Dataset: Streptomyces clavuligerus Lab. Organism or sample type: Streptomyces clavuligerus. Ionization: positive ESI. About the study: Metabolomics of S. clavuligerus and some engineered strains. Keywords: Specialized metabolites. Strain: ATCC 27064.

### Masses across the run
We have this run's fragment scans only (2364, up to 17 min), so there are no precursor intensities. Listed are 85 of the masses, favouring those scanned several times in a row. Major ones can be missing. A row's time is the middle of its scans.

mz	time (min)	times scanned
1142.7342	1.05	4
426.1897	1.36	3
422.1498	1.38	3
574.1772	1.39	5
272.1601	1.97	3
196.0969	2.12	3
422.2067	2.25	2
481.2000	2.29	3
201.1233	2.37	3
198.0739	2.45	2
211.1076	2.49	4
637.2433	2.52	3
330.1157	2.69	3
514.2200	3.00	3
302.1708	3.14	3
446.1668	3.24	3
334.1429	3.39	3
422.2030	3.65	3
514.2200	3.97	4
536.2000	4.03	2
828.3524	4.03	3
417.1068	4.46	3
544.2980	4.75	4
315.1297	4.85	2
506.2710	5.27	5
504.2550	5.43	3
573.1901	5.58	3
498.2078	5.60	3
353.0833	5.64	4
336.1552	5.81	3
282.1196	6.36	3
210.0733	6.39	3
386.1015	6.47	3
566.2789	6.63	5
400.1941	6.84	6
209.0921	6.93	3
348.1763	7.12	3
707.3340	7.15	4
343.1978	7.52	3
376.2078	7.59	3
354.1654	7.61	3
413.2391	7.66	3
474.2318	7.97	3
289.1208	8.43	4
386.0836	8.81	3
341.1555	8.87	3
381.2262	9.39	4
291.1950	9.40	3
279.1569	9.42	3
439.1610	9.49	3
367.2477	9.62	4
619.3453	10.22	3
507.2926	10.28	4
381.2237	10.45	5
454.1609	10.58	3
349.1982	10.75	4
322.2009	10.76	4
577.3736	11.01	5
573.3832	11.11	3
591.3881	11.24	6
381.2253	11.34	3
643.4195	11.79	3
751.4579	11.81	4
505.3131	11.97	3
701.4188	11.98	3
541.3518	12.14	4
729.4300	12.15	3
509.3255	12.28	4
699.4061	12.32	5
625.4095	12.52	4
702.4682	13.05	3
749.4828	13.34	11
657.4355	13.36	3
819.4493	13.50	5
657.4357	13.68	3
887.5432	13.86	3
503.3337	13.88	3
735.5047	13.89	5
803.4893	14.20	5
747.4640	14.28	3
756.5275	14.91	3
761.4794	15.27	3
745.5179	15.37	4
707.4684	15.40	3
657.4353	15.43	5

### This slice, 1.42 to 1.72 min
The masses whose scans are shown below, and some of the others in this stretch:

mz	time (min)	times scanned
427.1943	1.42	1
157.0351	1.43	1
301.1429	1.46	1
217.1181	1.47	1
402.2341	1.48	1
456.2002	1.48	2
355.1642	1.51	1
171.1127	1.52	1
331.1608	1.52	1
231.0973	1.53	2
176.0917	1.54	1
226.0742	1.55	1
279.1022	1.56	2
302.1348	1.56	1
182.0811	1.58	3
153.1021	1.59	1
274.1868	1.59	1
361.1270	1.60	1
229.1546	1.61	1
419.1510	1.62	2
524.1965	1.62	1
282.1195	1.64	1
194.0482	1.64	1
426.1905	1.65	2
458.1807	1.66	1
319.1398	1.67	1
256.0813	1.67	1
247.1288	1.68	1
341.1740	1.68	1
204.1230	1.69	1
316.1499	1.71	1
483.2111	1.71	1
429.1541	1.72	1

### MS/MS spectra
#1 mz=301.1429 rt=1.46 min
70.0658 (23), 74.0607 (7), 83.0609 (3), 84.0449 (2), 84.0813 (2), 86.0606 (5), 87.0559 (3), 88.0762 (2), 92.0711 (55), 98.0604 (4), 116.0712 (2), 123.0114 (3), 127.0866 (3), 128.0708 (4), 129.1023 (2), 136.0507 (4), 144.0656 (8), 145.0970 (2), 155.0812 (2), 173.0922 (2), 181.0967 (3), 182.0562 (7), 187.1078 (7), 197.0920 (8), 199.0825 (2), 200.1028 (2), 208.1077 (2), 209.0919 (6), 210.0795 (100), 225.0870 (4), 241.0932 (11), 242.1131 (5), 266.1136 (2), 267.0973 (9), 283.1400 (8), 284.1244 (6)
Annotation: Mass differences fit C3H9NO2 to 210.0795. Small ions: 92.0711 C3H10NO2+, 86.0606 C4H8NO+.

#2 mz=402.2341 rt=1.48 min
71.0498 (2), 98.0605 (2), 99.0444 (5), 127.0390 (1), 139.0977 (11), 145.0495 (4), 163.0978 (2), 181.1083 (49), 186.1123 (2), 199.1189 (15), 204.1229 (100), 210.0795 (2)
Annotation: Small ions: 139.0977 C6H11N4+, 99.0444 C5H7O2+. Candidate ion formulas, none certain: C17H32N5O6+, score 0.40.

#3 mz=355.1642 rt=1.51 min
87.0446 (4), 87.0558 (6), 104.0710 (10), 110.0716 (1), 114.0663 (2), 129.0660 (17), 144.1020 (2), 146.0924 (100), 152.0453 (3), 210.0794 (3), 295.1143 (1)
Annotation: Small ions: 146.0924 C5H12N3O2+, 129.0660 C5H9N2O2+, 104.0710 C4H10NO2+, 87.0558 C3H7N2O+. Candidate ion formulas, none certain: C15H24ClN6O2+, score 0.23.

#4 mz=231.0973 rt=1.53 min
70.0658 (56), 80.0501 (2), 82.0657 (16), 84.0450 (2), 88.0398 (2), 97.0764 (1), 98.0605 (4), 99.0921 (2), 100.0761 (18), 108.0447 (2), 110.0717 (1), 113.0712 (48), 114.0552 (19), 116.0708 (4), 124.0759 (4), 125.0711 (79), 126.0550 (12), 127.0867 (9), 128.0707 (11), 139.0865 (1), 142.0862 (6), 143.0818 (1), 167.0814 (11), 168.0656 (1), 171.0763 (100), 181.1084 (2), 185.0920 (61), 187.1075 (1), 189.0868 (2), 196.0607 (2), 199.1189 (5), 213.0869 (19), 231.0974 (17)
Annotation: Ion formula C9H15N2O5+; adduct and structure open. Estimated probability 1.00. Class: Carboxylic acids and derivatives.
Peak formulas, by exact mass: 70.0658 = C4H8N+; 82.0657 = C5H8N+; 98.0605 = C5H8NO+; 100.0761 = C5H10NO+; 113.0712 = C5H9N2O+; 114.0552 = C5H8NO2+; 125.0711 = C6H9N2O+; 126.0550 = C6H8NO2+; 127.0867 = C6H11N2O+; 128.0707 = C6H10NO2+; 142.0862 = C7H12NO2+ (C2H3NO3 lost); 167.0814 = C8H11N2O2+ (CH2O2 + H2O lost); 171.0763 = C7H11N2O3+ (C2H4O2 lost); 185.0920 = C8H13N2O3+ (CH2O2 lost); 213.0869 = C9H13N2O4+ (H2O lost); 231.0974 = precursor

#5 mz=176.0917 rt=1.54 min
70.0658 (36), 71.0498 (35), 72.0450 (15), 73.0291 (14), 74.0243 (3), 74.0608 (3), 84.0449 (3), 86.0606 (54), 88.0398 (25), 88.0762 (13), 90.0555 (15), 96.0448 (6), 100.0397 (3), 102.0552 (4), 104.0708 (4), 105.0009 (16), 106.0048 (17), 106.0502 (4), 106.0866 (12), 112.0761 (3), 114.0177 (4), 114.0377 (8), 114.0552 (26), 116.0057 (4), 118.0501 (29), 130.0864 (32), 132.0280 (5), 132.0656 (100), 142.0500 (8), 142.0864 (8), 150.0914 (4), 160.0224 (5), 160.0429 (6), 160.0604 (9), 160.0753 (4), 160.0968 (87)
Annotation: C7H14NO4+; most likely C7H13NO4 as [M+H]+. No structure assigned. Estimated probability 0.82.
Peak formulas, by exact mass: 70.0658 = C4H8N+; 71.0498 = C4H7O+; 72.0450 = C3H6NO+; 73.0291 = C3H5O2+; 86.0606 = C4H8NO+ (C3H6O3 lost); 88.0398 = C3H6NO2+ (C4H8O2 lost); 88.0762 = C4H10NO+ (C3H4O3 lost); 90.0555 = C3H8NO2+ (C4H6O2 lost); 96.0448 = C5H6NO+; 102.0552 = C4H8NO2+ (C3H6O2 lost); 106.0502 = C3H8NO3+ (C4H6O lost); 106.0866 = C4H12NO2+ (C3H2O2 lost); 114.0552 = C5H8NO2+ (C2H6O2 lost); 118.0501 = C4H8NO3+ (C3H6O lost); 130.0864 = C6H12NO2+ (CH2O2 lost); 132.0656 = C5H10NO3+ (C2H4O lost); 142.0500 = C6H8NO3+; 160.0604 = C6H10NO4+ (CH4 lost)

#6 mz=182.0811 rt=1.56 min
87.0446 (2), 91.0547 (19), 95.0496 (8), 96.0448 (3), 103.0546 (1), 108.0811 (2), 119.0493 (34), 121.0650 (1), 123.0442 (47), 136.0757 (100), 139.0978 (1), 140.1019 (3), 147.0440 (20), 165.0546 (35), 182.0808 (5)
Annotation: Ion formula C9H12NO3+; adduct and structure open. Estimated probability 1.00. Class: Carboxylic acids and derivatives.
Peak formulas, by exact mass: 91.0547 = C7H7+ (C2H5NO3 lost); 95.0496 = C6H7O+ (C3H5NO2 lost); 119.0493 = C8H7O+ (CH5NO2 lost); 123.0442 = C7H7O2+ (C2H5NO lost); 136.0757 = C8H10NO+ (CH2O2 lost); 147.0440 = C9H7O2+ (H2O + NH3 lost); 165.0546 = C9H9O3+ (NH3 lost); 182.0808 = precursor

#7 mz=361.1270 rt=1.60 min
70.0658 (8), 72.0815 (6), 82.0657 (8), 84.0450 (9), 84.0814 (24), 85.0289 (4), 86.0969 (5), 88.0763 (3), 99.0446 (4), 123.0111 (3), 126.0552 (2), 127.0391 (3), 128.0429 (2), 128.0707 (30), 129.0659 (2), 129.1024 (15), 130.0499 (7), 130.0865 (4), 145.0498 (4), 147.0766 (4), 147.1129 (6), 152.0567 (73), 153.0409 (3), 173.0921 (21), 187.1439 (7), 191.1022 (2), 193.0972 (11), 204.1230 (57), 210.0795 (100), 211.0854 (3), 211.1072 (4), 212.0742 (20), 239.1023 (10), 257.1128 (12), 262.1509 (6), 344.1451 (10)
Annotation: Small ions: 173.0921 C7H13N2O3+, 147.1129 C6H15N2O2+, 130.0499 C5H8NO3+, 129.1024 C6H13N2O+, 128.0707 C6H10NO2+, 86.0969 C5H12N+, 84.0814 C5H10N+, 84.0450 C4H6NO+, 82.0657 C5H8N+. Often a marker: 84.0814 (lysine or pipecolate immonium); isomers are possible.

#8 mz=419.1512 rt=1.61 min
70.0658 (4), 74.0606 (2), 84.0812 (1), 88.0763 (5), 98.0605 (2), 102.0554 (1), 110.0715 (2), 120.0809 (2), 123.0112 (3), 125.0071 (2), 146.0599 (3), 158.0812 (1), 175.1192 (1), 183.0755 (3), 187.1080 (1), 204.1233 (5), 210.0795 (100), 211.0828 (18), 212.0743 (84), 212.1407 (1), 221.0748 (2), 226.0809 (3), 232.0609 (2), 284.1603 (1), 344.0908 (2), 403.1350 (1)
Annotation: Ion formula C14H31N2O8S2+; adduct and structure open. Estimated probability 0.97. Class: Oxazinanes.
Peak formulas, by exact mass: 88.0763 = C4H10NO+; 204.1233 = C9H18NO4+; 210.0795 = C7H16NO4S+; 212.0743 = C10H14NO2S+

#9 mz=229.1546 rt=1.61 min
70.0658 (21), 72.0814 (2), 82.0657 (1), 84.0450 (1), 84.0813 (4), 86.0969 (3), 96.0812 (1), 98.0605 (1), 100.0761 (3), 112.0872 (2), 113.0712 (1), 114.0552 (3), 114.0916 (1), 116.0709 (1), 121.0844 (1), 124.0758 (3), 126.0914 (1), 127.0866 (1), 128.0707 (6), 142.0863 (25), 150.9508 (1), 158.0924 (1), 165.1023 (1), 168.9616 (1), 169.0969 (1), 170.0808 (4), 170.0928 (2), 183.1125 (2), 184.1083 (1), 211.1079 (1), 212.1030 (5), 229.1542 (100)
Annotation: [M]+ of C11H21N2O3; a weak lead is Tmap, CC(C(=O)N1CCCC1C(=O)[O-])[N+](C)(C)C or something close to it. Estimated probability 0.51. Class: Carboxylic acids and derivatives.
Structure candidates for C11H20N2O3 [M]+, most likely first: 0.39 Tmap, CC(C(=O)N1CCCC1C(=O)[O-])[N+](C)(C)C; 0.61 none of these
Peak formulas, by exact mass: 70.0658 = C4H8N+; 72.0814 = C4H10N+; 82.0657 = C5H8N+; 84.0813 = C5H10N+; 86.0969 = C5H12N+; 100.0761 = C5H10NO+; 114.0552 = C5H8NO2+; 114.0916 = C6H12NO+; 124.0758 = C7H10NO+; 128.0707 = C6H10NO2+; 142.0863 = C7H12NO2+ (C4H9NO lost); 170.0808 = C8H12NO3+ (C3H9N lost); 183.1125 = C9H15N2O2+ (C2H6O lost); 229.1542 = precursor

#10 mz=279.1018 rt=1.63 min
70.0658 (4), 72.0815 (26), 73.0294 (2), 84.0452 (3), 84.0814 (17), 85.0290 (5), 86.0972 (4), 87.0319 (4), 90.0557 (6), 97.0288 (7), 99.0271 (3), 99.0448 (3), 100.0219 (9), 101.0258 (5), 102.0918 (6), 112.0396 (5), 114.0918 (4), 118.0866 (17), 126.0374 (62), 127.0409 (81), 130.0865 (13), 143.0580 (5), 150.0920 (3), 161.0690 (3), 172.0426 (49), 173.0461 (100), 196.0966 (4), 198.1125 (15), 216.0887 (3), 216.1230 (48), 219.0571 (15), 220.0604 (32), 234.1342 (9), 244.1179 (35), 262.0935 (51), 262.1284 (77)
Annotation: Small ions: 130.0865 C6H12NO2+, 118.0866 C5H12NO2+, 102.0918 C5H12NO+, 97.0288 C5H5O2+, 84.0814 C5H10N+. Often a marker: 84.0814 (lysine or pipecolate immonium); isomers are possible.

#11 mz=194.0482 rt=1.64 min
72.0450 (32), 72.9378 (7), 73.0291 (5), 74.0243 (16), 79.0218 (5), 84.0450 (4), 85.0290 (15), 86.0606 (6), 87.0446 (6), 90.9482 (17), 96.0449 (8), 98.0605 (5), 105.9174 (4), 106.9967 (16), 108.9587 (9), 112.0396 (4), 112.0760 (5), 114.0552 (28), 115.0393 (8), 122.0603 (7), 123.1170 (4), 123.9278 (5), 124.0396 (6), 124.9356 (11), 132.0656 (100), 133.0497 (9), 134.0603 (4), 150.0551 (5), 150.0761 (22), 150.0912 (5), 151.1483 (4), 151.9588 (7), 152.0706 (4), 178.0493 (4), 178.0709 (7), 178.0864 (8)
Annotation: Small ions: 133.0497 C5H9O4+, 132.0656 C5H10NO3+, 115.0393 C5H7O3+, 114.0552 C5H8NO2+, 112.0760 C6H10NO+, 98.0605 C5H8NO+, 87.0446 C4H7O2+, 86.0606 C4H8NO+, 85.0290 C4H5O2+.

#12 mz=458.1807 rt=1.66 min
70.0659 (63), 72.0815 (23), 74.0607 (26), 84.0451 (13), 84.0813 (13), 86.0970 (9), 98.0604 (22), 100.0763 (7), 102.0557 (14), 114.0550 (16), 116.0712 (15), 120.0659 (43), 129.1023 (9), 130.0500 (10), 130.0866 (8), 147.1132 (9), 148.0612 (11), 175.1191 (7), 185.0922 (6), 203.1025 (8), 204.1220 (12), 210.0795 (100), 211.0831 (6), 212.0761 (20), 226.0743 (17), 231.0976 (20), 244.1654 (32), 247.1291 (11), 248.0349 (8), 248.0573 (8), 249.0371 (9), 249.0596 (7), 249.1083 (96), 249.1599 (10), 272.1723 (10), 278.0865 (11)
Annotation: Small ions: 147.1132 C6H15N2O2+, 130.0866 C6H12NO2+, 130.0500 C5H8NO3+, 129.1023 C6H13N2O+, 120.0659 C4H10NO3+, 116.0712 C5H10NO2+, 114.0550 C5H8NO2+, 100.0763 C5H10NO+, 98.0604 C5H8NO+, 86.0970 C5H12N+, 84.0813 C5H10N+.

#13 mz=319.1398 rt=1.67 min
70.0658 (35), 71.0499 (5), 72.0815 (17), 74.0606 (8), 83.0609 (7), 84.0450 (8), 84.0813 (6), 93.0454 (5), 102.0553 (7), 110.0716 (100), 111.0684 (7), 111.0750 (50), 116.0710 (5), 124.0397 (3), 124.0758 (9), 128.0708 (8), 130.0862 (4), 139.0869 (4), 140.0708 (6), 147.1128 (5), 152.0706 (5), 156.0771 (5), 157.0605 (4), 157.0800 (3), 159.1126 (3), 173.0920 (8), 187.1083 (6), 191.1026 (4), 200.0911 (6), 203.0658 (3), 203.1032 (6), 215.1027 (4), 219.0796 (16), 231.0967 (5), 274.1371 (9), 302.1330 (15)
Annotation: [M+H]+ of C15H18N4O4; a weak lead is histidyltyrosine, NC(Cc1cnc[nH]1)C(=O)NC(Cc1ccc(O)cc1)C(=O)O or something close to it. Estimated probability 0.50. Class: Carboxylic acids and derivatives.
Peak formulas, by exact mass: 70.0658 = C4H8N+; 71.0499 = C4H7O+; 72.0815 = C4H10N+; 74.0606 = C3H8NO+; 83.0609 = C4H7N2+; 84.0450 = C4H6NO+; 84.0813 = C5H10N+; 93.0454 = C5H5N2+; 102.0553 = C4H8NO2+; 110.0716 = C5H8N3+; 116.0710 = C5H10NO2+; 124.0758 = C7H10NO+; 128.0708 = C6H10NO2+; 130.0862 = C6H12NO2+; 139.0869 = C7H11N2O+; 140.0708 = C7H10NO2+; 152.0706 = C8H10NO2+; 156.0771 = C6H10N3O2+; 173.0920 = C7H13N2O3+; 187.1083 = C8H15N2O3+; 191.1026 = C7H15N2O4+; 200.0911 = C9H14NO4+; 203.1032 = C8H15N2O4+; 219.0796 = C14H9N3+•

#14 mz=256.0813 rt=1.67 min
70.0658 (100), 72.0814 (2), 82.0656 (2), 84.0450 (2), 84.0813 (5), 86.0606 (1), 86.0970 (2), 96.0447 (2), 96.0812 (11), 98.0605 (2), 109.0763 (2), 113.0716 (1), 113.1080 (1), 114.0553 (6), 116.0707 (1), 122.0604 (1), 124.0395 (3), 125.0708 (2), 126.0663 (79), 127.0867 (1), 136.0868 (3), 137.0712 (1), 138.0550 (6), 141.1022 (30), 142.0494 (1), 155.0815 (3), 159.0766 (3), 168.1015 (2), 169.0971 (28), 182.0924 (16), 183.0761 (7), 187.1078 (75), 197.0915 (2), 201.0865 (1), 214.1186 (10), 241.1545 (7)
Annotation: Small ions: 138.0550 C7H8NO2+, 126.0663 C5H8N3O+, 114.0553 C5H8NO2+, 96.0812 C6H10N+.

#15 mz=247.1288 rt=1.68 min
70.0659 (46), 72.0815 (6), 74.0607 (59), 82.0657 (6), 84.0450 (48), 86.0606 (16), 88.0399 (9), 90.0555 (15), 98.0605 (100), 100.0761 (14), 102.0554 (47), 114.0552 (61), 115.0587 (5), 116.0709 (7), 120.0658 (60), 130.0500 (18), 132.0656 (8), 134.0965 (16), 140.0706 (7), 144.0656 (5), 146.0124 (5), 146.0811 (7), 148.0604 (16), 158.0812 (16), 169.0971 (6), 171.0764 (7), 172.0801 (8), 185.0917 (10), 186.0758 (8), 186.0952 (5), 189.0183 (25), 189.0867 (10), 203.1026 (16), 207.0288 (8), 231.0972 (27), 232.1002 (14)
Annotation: C10H19N2O5+; most likely C10H18N2O5 as [M+H]+. No structure assigned. Estimated probability 0.84. Class: Carboxylic acids and derivatives.
Peak formulas, by exact mass: 70.0659 = C4H8N+; 72.0815 = C4H10N+; 74.0607 = C3H8NO+; 82.0657 = C5H8N+; 84.0450 = C4H6NO+; 86.0606 = C4H8NO+; 88.0399 = C3H6NO2+; 90.0555 = C3H8NO2+; 98.0605 = C5H8NO+; 100.0761 = C5H10NO+; 102.0554 = C4H8NO2+; 114.0552 = C5H8NO2+; 116.0709 = C5H10NO2+; 120.0658 = C4H10NO3+; 130.0500 = C5H8NO3+; 132.0656 = C5H10NO3+; 134.0965 = C9H12N+; 140.0706 = C7H10NO2+; 144.0656 = C6H10NO3+; 146.0811 = C6H12NO3+; 148.0604 = C5H10NO4+ (C5H9NO lost); 158.0812 = C7H12NO3+ (C3H7NO2 lost); 169.0971 = C8H13N2O2+ (C2H6O3 lost); 171.0764 = C7H11N2O3+ (C3H8O2 lost); 185.0917 = C8H13N2O3+ (C2H6O2 lost); 186.0758 = C8H12NO4+ (C2H7NO lost); 189.0867 = C7H13N2O4+ (C3H6O lost); 203.1026 = C8H15N2O4+ (C2H4O lost); 231.0972 = C9H15N2O5+ (CH4 lost)

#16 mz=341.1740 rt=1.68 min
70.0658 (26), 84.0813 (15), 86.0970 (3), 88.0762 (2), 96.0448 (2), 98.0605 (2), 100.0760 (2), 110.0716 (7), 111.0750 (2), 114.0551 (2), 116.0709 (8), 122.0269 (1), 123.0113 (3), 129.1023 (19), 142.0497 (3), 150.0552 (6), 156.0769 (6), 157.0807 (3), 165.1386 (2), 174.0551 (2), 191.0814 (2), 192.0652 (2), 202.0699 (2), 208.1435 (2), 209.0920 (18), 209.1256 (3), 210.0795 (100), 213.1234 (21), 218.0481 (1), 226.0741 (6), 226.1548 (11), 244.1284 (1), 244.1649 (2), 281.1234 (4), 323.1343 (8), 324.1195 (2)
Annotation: Small ions: 156.0769 C6H10N3O2+, 129.1023 C6H13N2O+, 116.0709 C5H10NO2+, 110.0716 C5H8N3+, 84.0813 C5H10N+.

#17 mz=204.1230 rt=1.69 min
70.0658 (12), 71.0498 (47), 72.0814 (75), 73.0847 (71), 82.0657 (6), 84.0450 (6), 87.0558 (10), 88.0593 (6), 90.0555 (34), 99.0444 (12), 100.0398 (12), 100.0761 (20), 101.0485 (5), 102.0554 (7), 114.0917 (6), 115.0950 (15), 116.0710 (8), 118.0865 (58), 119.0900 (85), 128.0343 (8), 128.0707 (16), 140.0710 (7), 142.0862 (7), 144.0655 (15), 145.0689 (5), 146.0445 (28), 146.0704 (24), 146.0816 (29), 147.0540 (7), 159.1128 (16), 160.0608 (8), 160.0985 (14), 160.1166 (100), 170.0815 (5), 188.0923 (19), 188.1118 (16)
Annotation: Best ion formula, uncertain: C9H18NO4+. Estimated probability 0.78.
Peak formulas, by exact mass: 70.0658 = C4H8N+; 71.0498 = C4H7O+; 72.0814 = C4H10N+; 82.0657 = C5H8N+; 84.0450 = C4H6NO+; 90.0555 = C3H8NO2+; 99.0444 = C5H7O2+; 100.0398 = C4H6NO2+; 100.0761 = C5H10NO+; 102.0554 = C4H8NO2+; 114.0917 = C6H12NO+ (C3H6O3 lost); 116.0710 = C5H10NO2+ (C4H8O2 lost); 118.0865 = C5H12NO2+ (C4H6O2 lost); 128.0707 = C6H10NO2+ (C3H8O2 lost); 140.0710 = C7H10NO2+; 142.0862 = C7H12NO2+ (C2H6O2 lost); 144.0655 = C6H10NO3+ (C3H8O lost); 146.0445 = C5H8NO4+ (C4H10 lost); 146.0816 = C6H12NO3+ (C3H6O lost); 160.0608 = C6H10NO4+ (C3H8 lost); 170.0815 = C8H12NO3+; 188.0923 = C8H14NO4+ (CH4 lost)

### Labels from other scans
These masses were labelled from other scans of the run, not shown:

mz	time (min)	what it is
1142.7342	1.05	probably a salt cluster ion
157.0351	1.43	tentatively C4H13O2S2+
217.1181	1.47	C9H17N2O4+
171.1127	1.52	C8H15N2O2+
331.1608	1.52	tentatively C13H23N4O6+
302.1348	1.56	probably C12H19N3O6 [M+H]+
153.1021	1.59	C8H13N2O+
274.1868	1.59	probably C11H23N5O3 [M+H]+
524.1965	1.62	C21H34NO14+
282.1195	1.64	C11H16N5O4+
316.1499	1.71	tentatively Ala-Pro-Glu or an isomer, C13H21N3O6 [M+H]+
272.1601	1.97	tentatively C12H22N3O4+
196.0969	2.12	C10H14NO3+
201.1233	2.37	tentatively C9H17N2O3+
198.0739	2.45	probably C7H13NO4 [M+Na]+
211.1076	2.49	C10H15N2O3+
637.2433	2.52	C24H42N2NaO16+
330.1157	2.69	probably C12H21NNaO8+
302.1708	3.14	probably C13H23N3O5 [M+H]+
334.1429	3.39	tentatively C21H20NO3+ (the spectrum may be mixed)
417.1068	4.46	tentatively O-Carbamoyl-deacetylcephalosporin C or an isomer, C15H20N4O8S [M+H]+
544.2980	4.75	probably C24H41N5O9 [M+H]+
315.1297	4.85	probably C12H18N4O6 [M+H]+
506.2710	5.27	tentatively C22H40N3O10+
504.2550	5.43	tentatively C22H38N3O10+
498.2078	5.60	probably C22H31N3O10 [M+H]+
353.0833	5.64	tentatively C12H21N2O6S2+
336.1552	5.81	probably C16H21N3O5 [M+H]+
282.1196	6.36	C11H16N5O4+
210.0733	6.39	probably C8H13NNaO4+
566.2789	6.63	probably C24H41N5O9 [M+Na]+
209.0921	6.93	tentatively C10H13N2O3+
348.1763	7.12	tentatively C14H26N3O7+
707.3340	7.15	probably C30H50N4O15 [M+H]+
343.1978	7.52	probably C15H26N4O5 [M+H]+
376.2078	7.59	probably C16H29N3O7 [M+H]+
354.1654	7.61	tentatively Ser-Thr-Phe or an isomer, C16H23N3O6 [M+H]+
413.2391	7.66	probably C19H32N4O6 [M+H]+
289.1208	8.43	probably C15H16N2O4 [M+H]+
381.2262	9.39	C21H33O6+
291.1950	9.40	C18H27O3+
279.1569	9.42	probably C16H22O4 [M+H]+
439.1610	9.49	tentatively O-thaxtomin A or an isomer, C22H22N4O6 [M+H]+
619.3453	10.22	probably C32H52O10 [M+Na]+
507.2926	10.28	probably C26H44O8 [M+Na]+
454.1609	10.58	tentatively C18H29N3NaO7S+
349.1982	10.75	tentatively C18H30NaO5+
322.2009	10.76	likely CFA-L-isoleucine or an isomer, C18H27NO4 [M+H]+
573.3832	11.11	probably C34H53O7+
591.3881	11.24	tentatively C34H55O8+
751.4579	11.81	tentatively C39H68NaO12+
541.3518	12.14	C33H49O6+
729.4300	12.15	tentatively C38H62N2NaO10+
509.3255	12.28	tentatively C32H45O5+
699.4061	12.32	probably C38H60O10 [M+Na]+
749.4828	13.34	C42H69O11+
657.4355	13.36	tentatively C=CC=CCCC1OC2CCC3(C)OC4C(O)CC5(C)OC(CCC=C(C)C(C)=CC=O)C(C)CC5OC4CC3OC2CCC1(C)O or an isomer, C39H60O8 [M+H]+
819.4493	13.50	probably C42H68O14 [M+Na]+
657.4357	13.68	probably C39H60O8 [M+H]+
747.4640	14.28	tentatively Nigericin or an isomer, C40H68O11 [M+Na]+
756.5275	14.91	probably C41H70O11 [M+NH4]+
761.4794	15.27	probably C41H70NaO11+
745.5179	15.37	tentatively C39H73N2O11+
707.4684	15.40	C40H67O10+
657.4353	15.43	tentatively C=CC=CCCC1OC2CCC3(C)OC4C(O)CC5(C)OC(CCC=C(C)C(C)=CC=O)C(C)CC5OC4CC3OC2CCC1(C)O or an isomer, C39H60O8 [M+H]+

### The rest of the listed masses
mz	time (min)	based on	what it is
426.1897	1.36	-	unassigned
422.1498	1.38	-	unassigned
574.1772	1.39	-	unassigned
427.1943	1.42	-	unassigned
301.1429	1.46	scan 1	unassigned
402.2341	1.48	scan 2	unassigned
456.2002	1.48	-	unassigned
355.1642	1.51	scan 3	unassigned
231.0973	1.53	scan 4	C9H15N2O5+
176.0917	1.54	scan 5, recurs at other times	probably C7H13NO4 [M+H]+ (perhaps background, or a peak's tail)
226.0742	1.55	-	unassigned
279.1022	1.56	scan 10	unassigned
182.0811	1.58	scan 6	C9H12NO3+
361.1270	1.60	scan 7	unassigned
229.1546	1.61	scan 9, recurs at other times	tentatively Tmap or an isomer, C11H21N2O3 [M]+ (perhaps background, or a peak's tail)
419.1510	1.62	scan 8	C14H31N2O8S2+
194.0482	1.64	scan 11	unassigned
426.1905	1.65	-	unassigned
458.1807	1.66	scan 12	unassigned
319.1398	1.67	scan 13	tentatively histidyltyrosine or an isomer, C15H18N4O4 [M+H]+
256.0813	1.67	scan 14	unassigned
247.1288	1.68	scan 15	probably C10H18N2O5 [M+H]+
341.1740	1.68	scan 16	unassigned
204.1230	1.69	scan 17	tentatively C9H18NO4+
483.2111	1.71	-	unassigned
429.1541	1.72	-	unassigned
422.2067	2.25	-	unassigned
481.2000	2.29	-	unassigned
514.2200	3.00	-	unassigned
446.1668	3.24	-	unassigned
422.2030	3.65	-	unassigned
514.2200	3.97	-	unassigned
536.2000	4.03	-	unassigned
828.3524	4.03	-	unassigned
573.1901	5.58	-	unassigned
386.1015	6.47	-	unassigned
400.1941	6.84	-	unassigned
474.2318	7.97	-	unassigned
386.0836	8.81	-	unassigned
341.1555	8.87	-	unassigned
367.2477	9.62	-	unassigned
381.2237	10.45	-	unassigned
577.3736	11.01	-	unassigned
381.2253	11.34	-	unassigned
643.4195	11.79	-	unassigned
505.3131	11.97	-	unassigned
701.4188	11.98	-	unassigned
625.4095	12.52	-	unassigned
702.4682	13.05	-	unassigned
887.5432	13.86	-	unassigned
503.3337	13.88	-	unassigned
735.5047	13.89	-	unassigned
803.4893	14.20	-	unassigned